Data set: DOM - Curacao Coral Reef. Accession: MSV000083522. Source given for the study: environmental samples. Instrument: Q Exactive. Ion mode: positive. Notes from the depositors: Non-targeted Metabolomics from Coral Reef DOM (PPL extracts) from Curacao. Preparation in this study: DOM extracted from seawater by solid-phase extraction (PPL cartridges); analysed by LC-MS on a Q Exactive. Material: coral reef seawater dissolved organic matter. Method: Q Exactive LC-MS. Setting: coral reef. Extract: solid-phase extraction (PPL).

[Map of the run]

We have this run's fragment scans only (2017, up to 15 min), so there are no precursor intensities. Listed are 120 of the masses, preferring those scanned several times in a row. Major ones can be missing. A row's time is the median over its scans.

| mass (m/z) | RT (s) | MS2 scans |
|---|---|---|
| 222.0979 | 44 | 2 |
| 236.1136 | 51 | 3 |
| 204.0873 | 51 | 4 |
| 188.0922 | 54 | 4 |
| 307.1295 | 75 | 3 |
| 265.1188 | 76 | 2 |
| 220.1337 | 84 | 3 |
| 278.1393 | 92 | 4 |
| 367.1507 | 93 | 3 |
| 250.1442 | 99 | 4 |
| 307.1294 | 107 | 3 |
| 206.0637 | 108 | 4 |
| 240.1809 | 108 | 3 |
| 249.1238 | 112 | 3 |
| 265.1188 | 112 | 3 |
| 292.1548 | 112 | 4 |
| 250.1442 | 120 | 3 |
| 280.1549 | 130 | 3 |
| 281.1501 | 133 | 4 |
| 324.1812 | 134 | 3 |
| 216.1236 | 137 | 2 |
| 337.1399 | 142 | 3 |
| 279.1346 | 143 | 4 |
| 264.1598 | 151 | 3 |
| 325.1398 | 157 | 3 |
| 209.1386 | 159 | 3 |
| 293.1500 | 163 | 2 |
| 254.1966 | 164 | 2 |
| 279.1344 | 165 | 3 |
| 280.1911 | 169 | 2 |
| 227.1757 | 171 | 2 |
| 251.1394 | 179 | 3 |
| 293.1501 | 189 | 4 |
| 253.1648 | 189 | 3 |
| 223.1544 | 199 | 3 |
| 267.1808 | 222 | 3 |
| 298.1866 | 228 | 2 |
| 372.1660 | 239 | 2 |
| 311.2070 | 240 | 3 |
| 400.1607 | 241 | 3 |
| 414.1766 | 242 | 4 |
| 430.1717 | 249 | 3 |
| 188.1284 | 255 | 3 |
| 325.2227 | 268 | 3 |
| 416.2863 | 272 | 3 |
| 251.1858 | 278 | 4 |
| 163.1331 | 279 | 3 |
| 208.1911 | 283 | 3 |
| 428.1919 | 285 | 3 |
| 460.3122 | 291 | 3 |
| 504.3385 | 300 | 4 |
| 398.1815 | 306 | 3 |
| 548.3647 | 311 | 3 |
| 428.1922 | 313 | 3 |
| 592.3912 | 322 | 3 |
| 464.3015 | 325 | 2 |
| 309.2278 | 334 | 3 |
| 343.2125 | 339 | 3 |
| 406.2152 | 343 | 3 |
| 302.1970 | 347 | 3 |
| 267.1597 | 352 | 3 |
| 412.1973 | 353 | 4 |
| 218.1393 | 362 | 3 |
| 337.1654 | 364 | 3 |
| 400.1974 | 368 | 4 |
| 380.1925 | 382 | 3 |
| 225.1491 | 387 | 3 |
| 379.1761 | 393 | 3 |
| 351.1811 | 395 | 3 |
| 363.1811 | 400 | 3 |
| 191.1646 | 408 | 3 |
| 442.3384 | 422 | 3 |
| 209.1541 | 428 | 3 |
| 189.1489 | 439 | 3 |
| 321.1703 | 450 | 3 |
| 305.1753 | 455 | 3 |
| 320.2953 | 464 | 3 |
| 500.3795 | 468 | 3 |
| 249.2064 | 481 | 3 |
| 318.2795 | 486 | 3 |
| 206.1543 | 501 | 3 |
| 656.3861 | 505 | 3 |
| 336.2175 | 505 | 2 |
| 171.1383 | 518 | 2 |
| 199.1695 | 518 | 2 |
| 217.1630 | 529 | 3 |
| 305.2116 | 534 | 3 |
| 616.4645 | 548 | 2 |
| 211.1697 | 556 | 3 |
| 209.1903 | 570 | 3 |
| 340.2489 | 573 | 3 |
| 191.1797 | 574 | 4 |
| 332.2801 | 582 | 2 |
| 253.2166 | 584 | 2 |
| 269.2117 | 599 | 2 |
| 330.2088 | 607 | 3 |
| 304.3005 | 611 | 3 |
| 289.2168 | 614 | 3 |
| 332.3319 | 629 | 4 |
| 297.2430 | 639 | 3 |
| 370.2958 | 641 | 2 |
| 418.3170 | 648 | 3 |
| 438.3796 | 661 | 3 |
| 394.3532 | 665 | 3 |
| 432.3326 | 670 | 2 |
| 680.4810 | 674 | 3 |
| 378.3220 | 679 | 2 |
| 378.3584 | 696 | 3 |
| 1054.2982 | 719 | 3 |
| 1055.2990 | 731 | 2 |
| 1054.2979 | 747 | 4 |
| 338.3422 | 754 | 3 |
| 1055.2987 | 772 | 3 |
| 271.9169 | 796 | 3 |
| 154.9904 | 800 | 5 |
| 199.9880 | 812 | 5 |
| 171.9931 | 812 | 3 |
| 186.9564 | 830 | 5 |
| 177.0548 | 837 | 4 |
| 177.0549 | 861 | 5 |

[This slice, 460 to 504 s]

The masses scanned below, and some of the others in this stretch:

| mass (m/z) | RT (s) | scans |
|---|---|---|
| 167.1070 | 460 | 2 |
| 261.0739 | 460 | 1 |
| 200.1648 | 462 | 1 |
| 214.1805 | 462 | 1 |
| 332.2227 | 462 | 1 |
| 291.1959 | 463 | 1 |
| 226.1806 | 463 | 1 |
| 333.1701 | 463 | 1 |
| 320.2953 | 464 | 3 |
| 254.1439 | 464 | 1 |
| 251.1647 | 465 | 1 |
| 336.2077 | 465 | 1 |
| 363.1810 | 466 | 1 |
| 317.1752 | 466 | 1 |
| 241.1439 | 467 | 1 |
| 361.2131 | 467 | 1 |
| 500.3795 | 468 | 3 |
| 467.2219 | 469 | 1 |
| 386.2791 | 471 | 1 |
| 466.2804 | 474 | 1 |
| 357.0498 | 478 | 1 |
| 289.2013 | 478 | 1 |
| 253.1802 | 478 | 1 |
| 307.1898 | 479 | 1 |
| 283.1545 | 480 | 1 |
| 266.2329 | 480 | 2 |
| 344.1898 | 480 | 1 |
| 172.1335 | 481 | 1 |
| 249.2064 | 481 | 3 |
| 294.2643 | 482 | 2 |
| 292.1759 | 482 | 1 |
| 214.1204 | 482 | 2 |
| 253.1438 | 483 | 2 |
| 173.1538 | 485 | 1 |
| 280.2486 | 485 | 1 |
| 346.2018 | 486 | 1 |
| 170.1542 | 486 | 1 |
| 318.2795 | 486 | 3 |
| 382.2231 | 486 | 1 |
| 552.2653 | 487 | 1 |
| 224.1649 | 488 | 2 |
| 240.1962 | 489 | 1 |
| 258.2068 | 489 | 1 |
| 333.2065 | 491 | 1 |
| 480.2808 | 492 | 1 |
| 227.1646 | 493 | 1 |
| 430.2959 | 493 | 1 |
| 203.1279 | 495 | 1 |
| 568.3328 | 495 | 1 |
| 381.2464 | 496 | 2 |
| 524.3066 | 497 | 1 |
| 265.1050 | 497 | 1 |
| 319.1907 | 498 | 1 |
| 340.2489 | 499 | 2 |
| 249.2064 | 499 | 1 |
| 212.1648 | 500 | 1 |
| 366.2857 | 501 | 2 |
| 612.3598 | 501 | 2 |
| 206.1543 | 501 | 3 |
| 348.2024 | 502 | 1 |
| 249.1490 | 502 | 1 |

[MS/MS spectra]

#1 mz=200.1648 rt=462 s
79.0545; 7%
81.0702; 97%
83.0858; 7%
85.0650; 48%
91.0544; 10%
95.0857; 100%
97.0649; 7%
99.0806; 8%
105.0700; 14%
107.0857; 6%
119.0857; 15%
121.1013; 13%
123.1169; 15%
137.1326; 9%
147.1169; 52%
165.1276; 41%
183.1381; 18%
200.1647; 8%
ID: Ion formula C11H22NO2+; adduct and structure open. Estimated probability 0.96.
Peak assignments: 200.1647 = precursor; 183.1381 = C11H19O2+ (loss of NH3); 165.1276 = C11H17O+ (loss of H2O + NH3); 147.1169 = C11H15+ (loss of 2 H2O + NH3); 137.1326 = C10H17+ (loss of CH5NO2); 123.1169 = C9H15+ (loss of C2H7NO2); 121.1013 = C9H13+; 119.0857 = C9H11+; 107.0857 = C8H11+; 105.0700 = C8H9+; 99.0806 = C6H11O+; 97.0649 = C6H9O+; 95.0857 = C7H11+; 91.0544 = C7H7+; 85.0650 = C5H9O+; 83.0858 = C6H11+; 81.0702 = C6H9+; 79.0545 = C6H7+

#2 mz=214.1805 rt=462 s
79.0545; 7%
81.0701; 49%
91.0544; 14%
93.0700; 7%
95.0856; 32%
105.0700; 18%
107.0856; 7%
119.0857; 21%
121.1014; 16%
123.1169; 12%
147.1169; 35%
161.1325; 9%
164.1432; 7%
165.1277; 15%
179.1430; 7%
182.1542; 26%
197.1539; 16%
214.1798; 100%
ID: Ion formula C12H24NO2+; adduct and structure open. Estimated probability 1.00.
Peak assignments: 214.1798 = precursor; 197.1539 = C12H21O2+ (loss of NH3); 182.1542 = C11H20NO+ (loss of CH4O); 179.1430 = C12H19O+ (loss of H2O + NH3); 165.1277 = C11H17O+; 164.1432 = C11H18N+; 161.1325 = C12H17+ (loss of 2 H2O + NH3); 147.1169 = C11H15+; 123.1169 = C9H15+ (loss of C3H9NO2); 121.1014 = C9H13+; 119.0857 = C9H11+; 107.0856 = C8H11+; 105.0700 = C8H9+; 95.0856 = C7H11+; 93.0700 = C7H9+; 91.0544 = C7H7+; 81.0701 = C6H9+; 79.0545 = C6H7+

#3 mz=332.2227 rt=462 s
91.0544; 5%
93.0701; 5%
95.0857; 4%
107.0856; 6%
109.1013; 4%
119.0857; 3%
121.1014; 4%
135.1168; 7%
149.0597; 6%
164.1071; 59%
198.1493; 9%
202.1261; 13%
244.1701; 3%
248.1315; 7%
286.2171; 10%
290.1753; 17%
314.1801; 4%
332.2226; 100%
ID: Ion formula C20H30NO3+; adduct and structure open. Estimated probability 1.00.
Peak assignments: 332.2226 = precursor; 290.1753 = C17H24NO3+ (loss of C3H6); 286.2171 = C19H28NO+ (loss of CH2O2); 244.1701 = C16H22NO+ (loss of C4H8O2); 198.1493 = C11H20NO2+; 164.1071 = C10H14NO+; 149.0597 = C9H9O2+; 135.1168 = C10H15+; 121.1014 = C9H13+; 119.0857 = C9H11+; 109.1013 = C8H13+; 107.0856 = C8H11+; 95.0857 = C7H11+; 93.0701 = C7H9+; 91.0544 = C7H7+

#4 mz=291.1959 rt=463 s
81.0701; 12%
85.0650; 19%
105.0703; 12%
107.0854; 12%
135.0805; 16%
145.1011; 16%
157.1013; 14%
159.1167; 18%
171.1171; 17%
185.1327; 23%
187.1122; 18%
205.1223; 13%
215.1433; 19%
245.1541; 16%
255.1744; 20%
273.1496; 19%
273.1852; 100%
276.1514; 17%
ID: Ion formula C18H27O3+; adduct and structure open. Estimated probability 0.99.
Peak assignments: 273.1852 = C18H25O2+ (loss of H2O); 255.1744 = C18H23O+ (loss of 2 H2O); 245.1541 = C16H21O2+ (loss of C2H6O); 215.1433 = C15H19O+ (loss of C3H8O2); 205.1223 = C13H17O2+ (loss of C5H10O); 187.1122 = C13H15O+; 185.1327 = C14H17+; 171.1171 = C13H15+; 159.1167 = C12H15+; 157.1013 = C12H13+; 145.1011 = C11H13+; 135.0805 = C9H11O+; 107.0854 = C8H11+; 105.0703 = C8H9+; 85.0650 = C5H9O+; 81.0701 = C6H9+

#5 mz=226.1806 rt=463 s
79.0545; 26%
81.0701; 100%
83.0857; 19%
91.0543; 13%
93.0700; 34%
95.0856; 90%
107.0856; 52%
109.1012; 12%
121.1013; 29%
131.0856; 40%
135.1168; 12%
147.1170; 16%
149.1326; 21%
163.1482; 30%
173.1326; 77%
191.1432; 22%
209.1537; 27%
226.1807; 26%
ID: Ion formula C13H24NO2+; adduct and structure open. Estimated probability 1.00.
Peak assignments: 226.1807 = precursor; 209.1537 = C13H21O2+ (loss of NH3); 191.1432 = C13H19O+ (loss of H2O + NH3); 173.1326 = C13H17+ (loss of 2 H2O + NH3); 163.1482 = C12H19+ (loss of CH5NO2); 149.1326 = C11H17+ (loss of C2H7NO2); 147.1170 = C11H15+; 135.1168 = C10H15+ (loss of C3H9NO2); 131.0856 = C10H11+; 121.1013 = C9H13+; 109.1012 = C8H13+; 107.0856 = C8H11+; 95.0856 = C7H11+; 93.0700 = C7H9+; 91.0543 = C7H7+; 83.0857 = C6H11+; 81.0701 = C6H9+; 79.0545 = C6H7+

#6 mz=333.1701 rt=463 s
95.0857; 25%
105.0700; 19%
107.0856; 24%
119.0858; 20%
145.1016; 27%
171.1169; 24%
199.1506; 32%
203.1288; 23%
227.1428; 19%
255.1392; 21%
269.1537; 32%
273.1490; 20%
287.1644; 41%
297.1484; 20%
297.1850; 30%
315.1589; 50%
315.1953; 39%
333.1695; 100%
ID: Ion formula C19H25O5+; adduct and structure open. Estimated probability 1.00.
Peak assignments: 333.1695 = precursor; 315.1589 = C19H23O4+ (loss of H2O); 297.1484 = C19H21O3+ (loss of 2 H2O); 287.1644 = C18H23O3+ (loss of CH2O2); 273.1490 = C17H21O3+ (loss of C2H4O2); 269.1537 = C18H21O2+ (loss of CH2O2 + H2O); 255.1392 = C17H19O2+ (loss of C2H6O3); 227.1428 = C16H19O+; 203.1288 = C10H19O4+; 171.1169 = C13H15+; 145.1016 = C11H13+; 119.0858 = C9H11+; 107.0856 = C8H11+; 105.0700 = C8H9+; 95.0857 = C7H11+

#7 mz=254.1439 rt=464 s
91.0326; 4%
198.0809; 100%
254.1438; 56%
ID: Putatively Irgarol (C11H19N5S, [M+H]+): CSc1nc(NC2CC2)nc(NC(C)(C)C)n1.
Peak assignments: 254.1438 = precursor; 198.0809 = C7H12N5S+ (loss of C4H8); 91.0326 = C2H7N2S+

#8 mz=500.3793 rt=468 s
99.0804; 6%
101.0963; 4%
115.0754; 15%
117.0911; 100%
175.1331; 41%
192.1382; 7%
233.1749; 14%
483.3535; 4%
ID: [M+NH4]+ of C24H50O9, probably PPG (8), CC(O)COC(C)COC(C)COC(C)COC(C)COC(C)COC(C)COC(C)CO. Estimated probability 0.77.
Candidates for C24H50O9 [M+NH4]+, with the chance of each: PPG (8), CC(O)COC(C)COC(C)COC(C)COC(C)COC(C)COC(C)COC(C)CO 77%; OCCCOCCCOCCCOCCCOCCCOCCCOCCCOCCCO 5%; CC(O)COC(C)COC(C)COC(C)COCC(C)OCC(C)OCC(C)OCC(C)O 4%; other 14%
Peak assignments: 483.3535 = C24H51O9+ (loss of NH3); 233.1749 = C12H25O4+; 192.1382 = C12H18NO+; 175.1331 = C9H19O3+; 117.0911 = C6H13O2+; 115.0754 = C6H11O2+; 101.0963 = C6H13O+; 99.0804 = C6H11O+

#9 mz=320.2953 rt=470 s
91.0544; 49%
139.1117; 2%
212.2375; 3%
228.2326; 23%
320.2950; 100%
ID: C21H38NO+; most likely C21H38NO as [M]+. No structure assigned. Estimated probability 0.90.
Peak assignments: 320.2950 = precursor; 228.2326 = C14H30NO+ (loss of C7H8); 212.2375 = C14H30N+; 139.1117 = C9H15O+; 91.0544 = C7H7+

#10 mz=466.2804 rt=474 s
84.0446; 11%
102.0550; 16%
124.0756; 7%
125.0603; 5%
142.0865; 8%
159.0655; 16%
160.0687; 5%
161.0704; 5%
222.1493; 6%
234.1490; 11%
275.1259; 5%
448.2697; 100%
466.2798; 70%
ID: Ion formula C25H40NO7+; adduct and structure open. Estimated probability 1.00.
Peak assignments: 466.2798 = precursor; 448.2697 = C25H38NO6+ (loss of H2O); 234.1490 = C14H20NO2+; 222.1493 = C13H20NO2+; 159.0655 = C7H11O4+; 142.0865 = C7H12NO2+; 125.0603 = C7H9O2+; 124.0756 = C7H10NO+; 102.0550 = C4H8NO2+; 84.0446 = C4H6NO+

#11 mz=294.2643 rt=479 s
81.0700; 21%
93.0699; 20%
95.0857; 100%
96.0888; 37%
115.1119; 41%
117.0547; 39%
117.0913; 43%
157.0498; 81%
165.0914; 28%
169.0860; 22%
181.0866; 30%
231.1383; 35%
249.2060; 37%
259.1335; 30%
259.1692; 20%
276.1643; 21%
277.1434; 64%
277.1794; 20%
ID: Ion formula C15H36NO4+; adduct and structure open. This scan alone may not settle the call.

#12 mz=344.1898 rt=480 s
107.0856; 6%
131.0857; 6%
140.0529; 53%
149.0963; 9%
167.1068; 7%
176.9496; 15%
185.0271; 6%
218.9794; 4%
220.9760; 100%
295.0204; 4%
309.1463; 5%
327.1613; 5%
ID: Low-mass fragments fit 149.0963 C10H13O+, 131.0857 C10H11+, 107.0856 C8H11+.

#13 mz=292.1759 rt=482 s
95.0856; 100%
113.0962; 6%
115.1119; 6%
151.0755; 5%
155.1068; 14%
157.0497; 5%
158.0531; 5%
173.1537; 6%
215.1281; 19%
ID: C13H26NO6+; most likely C13H22O6 as [M+NH4]+. No structure assigned. Estimated probability 0.97. Class: Carboxylic acids and derivatives.
Peak assignments: 215.1281 = C11H19O4+ (loss of C2H7NO2); 173.1537 = C10H21O2+; 157.0497 = C7H9O4+; 155.1068 = C9H15O2+; 151.0755 = C9H11O2+; 115.1119 = C7H15O+; 113.0962 = C7H13O+; 95.0856 = C7H11+

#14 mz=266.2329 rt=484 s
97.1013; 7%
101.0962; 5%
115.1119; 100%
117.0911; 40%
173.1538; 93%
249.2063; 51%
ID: [M+NH4]+ of C13H28O4, probably Tri(propylene glycol) butyl ether, CCCCOCC(C)OCC(C)OCC(C)O. Estimated probability 0.71. Class: Organooxygen compounds.
Candidates for C13H28O4 [M+NH4]+, with the chance of each: Tri(propylene glycol) butyl ether, CCCCOCC(C)OCC(C)OCC(C)O 71%; 3-[3-(3-butoxypropoxy)propoxy]propan-1-ol, CCCCOCCCOCCCOCCCO 8%; other 21%
Peak assignments: 249.2063 = C13H29O4+ (loss of NH3); 173.1538 = C10H21O2+; 117.0911 = C6H13O2+; 115.1119 = C7H15O+; 101.0962 = C6H13O+; 97.1013 = C7H13+

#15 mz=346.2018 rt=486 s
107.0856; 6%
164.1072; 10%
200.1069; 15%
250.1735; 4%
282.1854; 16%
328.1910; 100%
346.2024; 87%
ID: Ion formula C20H28NO4+; adduct and structure open. Estimated probability 1.00. Class: Prenol lipids.
Peak assignments: 346.2024 = precursor; 328.1910 = C20H26NO3+ (loss of H2O); 282.1854 = C19H24NO+ (loss of CH2O2 + H2O); 200.1069 = C13H14NO+; 164.1072 = C10H14NO+; 107.0856 = C8H11+

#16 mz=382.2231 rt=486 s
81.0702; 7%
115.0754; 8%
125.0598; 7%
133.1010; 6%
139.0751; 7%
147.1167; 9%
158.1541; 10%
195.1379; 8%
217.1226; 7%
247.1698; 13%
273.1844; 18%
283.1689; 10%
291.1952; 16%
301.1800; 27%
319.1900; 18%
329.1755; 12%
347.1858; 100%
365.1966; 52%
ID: Ion formula C20H32NO6+; adduct and structure open. Estimated probability 1.00.
Peak assignments: 365.1966 = C20H29O6+ (loss of NH3); 347.1858 = C20H27O5+ (loss of H2O + NH3); 329.1755 = C20H25O4+ (loss of 2 H2O + NH3); 319.1900 = C19H27O4+ (loss of CH5NO2); 301.1800 = C19H25O3+; 291.1952 = C18H27O3+ (loss of C2H5NO3); 283.1689 = C19H23O2+; 273.1844 = C18H25O2+; 247.1698 = C16H23O2+; 217.1226 = C14H17O2+; 195.1379 = C12H19O2+; 158.1541 = C9H20NO+; 147.1167 = C11H15+; 139.0751 = C8H11O2+; 133.1010 = C10H13+; 125.0598 = C7H9O2+; 115.0754 = C6H11O2+; 81.0702 = C6H9+

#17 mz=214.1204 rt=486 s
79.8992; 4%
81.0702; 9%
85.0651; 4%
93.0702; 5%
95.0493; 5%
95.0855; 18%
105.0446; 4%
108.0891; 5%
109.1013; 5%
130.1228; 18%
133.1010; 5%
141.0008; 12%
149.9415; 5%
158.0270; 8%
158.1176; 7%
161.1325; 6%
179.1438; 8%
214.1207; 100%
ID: Tentative composition C12H17NNaO+. This scan alone may not settle the call.

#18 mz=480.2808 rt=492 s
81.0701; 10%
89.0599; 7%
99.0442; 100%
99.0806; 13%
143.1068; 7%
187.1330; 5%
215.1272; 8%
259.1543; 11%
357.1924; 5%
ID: C22H42NO10+; most likely C22H38O10 as [M+NH4]+. No structure assigned. Estimated probability 0.96.
Peak assignments: 259.1543 = C13H23O5+; 215.1272 = C11H19O4+; 187.1330 = C10H19O3+; 143.1068 = C8H15O2+; 99.0806 = C6H11O+; 99.0442 = C5H7O2+; 89.0599 = C4H9O2+; 81.0701 = C6H9+

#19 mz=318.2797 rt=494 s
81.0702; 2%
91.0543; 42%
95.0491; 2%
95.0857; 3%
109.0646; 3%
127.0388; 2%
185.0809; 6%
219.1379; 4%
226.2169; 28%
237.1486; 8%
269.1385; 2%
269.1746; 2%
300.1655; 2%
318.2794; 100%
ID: C21H36NO+; most likely C21H36NO as [M]+. No structure assigned. Estimated probability 0.89.
Candidates for C21H36NO [M]+, with the chance of each: CC(=O)CCCCCCCCCC[N+](C)(C)Cc1ccccc1 (in silico) 18%; other 82%
Peak assignments: 318.2794 = precursor; 226.2169 = C14H28NO+ (loss of C7H8); 109.0646 = C7H9O+; 95.0857 = C7H11+; 95.0491 = C6H7O+; 91.0543 = C7H7+; 81.0702 = C6H9+

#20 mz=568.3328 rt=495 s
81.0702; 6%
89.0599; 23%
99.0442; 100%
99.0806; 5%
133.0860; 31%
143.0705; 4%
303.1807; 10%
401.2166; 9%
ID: C26H50NO12+; most likely C26H46O12 as [M+NH4]+. No structure assigned. Estimated probability 0.98.
Peak assignments: 303.1807 = C15H27O6+; 143.0705 = C7H11O3+; 133.0860 = C6H13O3+; 99.0806 = C6H11O+; 99.0442 = C5H7O2+; 89.0599 = C4H9O2+; 81.0702 = C6H9+

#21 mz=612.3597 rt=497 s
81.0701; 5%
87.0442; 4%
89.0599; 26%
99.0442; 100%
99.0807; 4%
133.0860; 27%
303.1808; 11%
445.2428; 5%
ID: C28H54NO13+; most likely C28H50O13 as [M+NH4]+. No structure assigned. Estimated probability 0.97.
Peak assignments: 303.1808 = C15H27O6+; 133.0860 = C6H13O3+; 99.0807 = C6H11O+; 99.0442 = C5H7O2+; 89.0599 = C4H9O2+; 87.0442 = C4H7O2+; 81.0701 = C6H9+

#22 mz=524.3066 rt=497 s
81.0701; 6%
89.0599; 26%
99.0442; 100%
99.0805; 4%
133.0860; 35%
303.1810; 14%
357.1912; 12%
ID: C24H46NO11+; most likely C24H42O11 as [M+NH4]+. No structure assigned. Estimated probability 0.97.
Peak assignments: 303.1810 = C15H27O6+; 133.0860 = C6H13O3+; 99.0805 = C6H11O+; 99.0442 = C5H7O2+; 89.0599 = C4H9O2+; 81.0701 = C6H9+

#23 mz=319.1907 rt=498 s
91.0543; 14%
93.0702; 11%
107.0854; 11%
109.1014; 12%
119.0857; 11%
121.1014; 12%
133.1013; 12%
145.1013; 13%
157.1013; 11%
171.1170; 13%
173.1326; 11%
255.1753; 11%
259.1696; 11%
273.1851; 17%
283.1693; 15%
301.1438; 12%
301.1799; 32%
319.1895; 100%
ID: Ion formula C19H27O4+; adduct and structure open. Estimated probability 1.00.
Peak assignments: 319.1895 = precursor; 301.1799 = C19H25O3+ (loss of H2O); 283.1693 = C19H23O2+ (loss of 2 H2O); 273.1851 = C18H25O2+ (loss of CH2O2); 259.1696 = C17H23O2+ (loss of C2H4O2); 255.1753 = C18H23O+ (loss of CH2O2 + H2O); 173.1326 = C13H17+; 171.1170 = C13H15+; 157.1013 = C12H13+; 145.1013 = C11H13+; 133.1013 = C10H13+; 121.1014 = C9H13+; 119.0857 = C9H11+; 109.1014 = C8H13+; 107.0854 = C8H11+; 93.0702 = C7H9+; 91.0543 = C7H7+

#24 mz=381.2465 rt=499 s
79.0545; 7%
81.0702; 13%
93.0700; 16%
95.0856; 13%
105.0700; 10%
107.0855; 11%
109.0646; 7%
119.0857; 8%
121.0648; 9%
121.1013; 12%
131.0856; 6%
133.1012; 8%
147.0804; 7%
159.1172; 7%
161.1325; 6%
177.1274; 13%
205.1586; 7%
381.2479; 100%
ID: Ranked ion formulas (unconfirmed): C22H37O3S+ 0.58. Assuming C22H37O3S+: assigned ions: 205.1586 C14H21O+, 177.1274 C12H17O+, 161.1325 C12H17+, 159.1172 C12H15+, 147.0804 C10H11O+, 133.1012 C10H13+, 131.0856 C10H11+, 121.1013 C9H13+, 121.0648 C8H9O+, 119.0857 C9H11+, 109.0646 C7H9O+, 107.0855 C8H11+, 105.0700 C8H9+, 95.0856 C7H11+, 93.0700 C7H9+, 81.0702 C6H9+, 79.0545 C6H7+.

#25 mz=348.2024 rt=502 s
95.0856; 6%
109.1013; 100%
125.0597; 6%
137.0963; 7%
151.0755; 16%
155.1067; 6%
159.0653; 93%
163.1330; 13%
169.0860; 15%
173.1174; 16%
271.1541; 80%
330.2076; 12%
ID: C16H30NO7+; most likely C16H26O7 as [M+NH4]+. No structure assigned. Estimated probability 0.98. Class: Glycerolipids.
Peak assignments: 271.1541 = C14H23O5+ (loss of C2H7NO2); 173.1174 = C9H17O3+; 169.0860 = C9H13O3+; 163.1330 = C8H19O3+; 159.0653 = C7H11O4+; 155.1067 = C9H15O2+; 151.0755 = C9H11O2+; 137.0963 = C9H13O+; 125.0597 = C7H9O2+; 109.1013 = C8H13+; 95.0856 = C7H11+

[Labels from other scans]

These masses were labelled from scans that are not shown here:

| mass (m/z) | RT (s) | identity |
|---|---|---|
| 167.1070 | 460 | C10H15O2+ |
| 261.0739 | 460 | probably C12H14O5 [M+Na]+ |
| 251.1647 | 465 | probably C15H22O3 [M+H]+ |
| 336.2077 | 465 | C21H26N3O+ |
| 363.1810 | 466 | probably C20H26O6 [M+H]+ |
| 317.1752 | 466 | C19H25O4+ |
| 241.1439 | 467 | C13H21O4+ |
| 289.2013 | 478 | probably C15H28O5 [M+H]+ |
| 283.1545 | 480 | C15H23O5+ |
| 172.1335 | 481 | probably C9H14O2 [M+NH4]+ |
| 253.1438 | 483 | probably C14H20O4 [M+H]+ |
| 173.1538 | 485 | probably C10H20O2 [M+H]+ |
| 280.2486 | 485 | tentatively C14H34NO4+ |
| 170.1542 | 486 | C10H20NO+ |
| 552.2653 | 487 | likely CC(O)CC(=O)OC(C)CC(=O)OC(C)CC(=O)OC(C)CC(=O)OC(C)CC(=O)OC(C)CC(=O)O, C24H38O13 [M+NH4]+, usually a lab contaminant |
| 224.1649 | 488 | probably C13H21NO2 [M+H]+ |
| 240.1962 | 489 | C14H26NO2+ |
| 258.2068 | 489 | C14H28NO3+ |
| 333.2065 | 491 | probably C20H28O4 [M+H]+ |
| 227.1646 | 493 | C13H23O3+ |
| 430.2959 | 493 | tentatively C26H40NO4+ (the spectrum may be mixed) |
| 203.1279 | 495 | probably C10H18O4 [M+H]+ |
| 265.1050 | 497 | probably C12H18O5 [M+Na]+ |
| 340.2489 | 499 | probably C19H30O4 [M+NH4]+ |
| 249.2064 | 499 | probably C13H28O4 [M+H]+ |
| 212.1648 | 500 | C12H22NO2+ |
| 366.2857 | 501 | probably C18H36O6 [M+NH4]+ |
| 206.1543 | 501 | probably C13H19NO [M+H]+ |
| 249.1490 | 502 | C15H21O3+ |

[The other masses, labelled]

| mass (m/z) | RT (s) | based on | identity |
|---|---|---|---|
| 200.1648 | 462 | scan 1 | C11H22NO2+ |
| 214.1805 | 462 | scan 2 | C12H24NO2+ |
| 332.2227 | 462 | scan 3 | C20H30NO3+ |
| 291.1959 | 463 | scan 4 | C18H27O3+ |
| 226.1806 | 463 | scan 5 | C13H24NO2+ |
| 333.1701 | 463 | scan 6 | C19H25O5+ |
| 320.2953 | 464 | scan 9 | probably C21H38NO [M]+ |
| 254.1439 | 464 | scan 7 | putatively Irgarol, C11H19N5S [M+H]+ |
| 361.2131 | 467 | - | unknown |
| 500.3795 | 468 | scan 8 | likely PPG (8), C24H50O9 [M+NH4]+, usually a lab contaminant |
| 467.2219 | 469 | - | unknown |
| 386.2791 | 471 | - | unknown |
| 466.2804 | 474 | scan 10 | C25H40NO7+ |
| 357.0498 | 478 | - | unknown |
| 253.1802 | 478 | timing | probably [M+H-2H2O]+ of the molecule that gives 289.2013 (C15H28O5) |
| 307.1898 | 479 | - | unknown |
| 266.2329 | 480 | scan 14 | likely Tri(propylene glycol) butyl ether, C13H28O4 [M+NH4]+, usually a lab contaminant |
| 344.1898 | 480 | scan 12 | unknown |
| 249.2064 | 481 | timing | probably [M+H]+ of the molecule that gives 266.2329 (likely Tri(propylene glycol) butyl ether), usually a lab contaminant |
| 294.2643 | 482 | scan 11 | probably C15H36NO4+ |
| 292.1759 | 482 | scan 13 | probably C13H22O6 [M+NH4]+ |
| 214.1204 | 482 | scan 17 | tentatively C12H17NNaO+ |
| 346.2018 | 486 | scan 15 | C20H28NO4+ |
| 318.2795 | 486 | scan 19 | probably C21H36NO [M]+ |
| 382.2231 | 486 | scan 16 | C20H32NO6+ |
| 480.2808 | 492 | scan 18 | probably C22H38O10 [M+NH4]+, in a PEG-type series, so probably a contaminant |
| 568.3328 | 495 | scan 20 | probably C26H46O12 [M+NH4]+, in a PEG-type series, so probably a contaminant |
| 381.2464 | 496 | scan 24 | unknown |
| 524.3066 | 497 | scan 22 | probably C24H42O11 [M+NH4]+, in a PEG-type series, so probably a contaminant |
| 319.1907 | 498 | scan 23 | C19H27O4+ |
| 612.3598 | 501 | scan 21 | probably C28H50O13 [M+NH4]+, in a PEG-type series, so probably a contaminant |
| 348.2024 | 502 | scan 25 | probably C16H26O7 [M+NH4]+ |

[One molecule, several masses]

- At 478 s, 2 masses probably come from one molecule, C15H28O5: 289.2013 [M+H]+ and 253.1802 [M+H-2H2O]+.
- At 480 s, 2 masses probably come from one molecule, likely Tri(propylene glycol) butyl ether (C13H28O4), usually a lab contaminant: 266.2329 [M+NH4]+ and 249.2064 [M+H]+.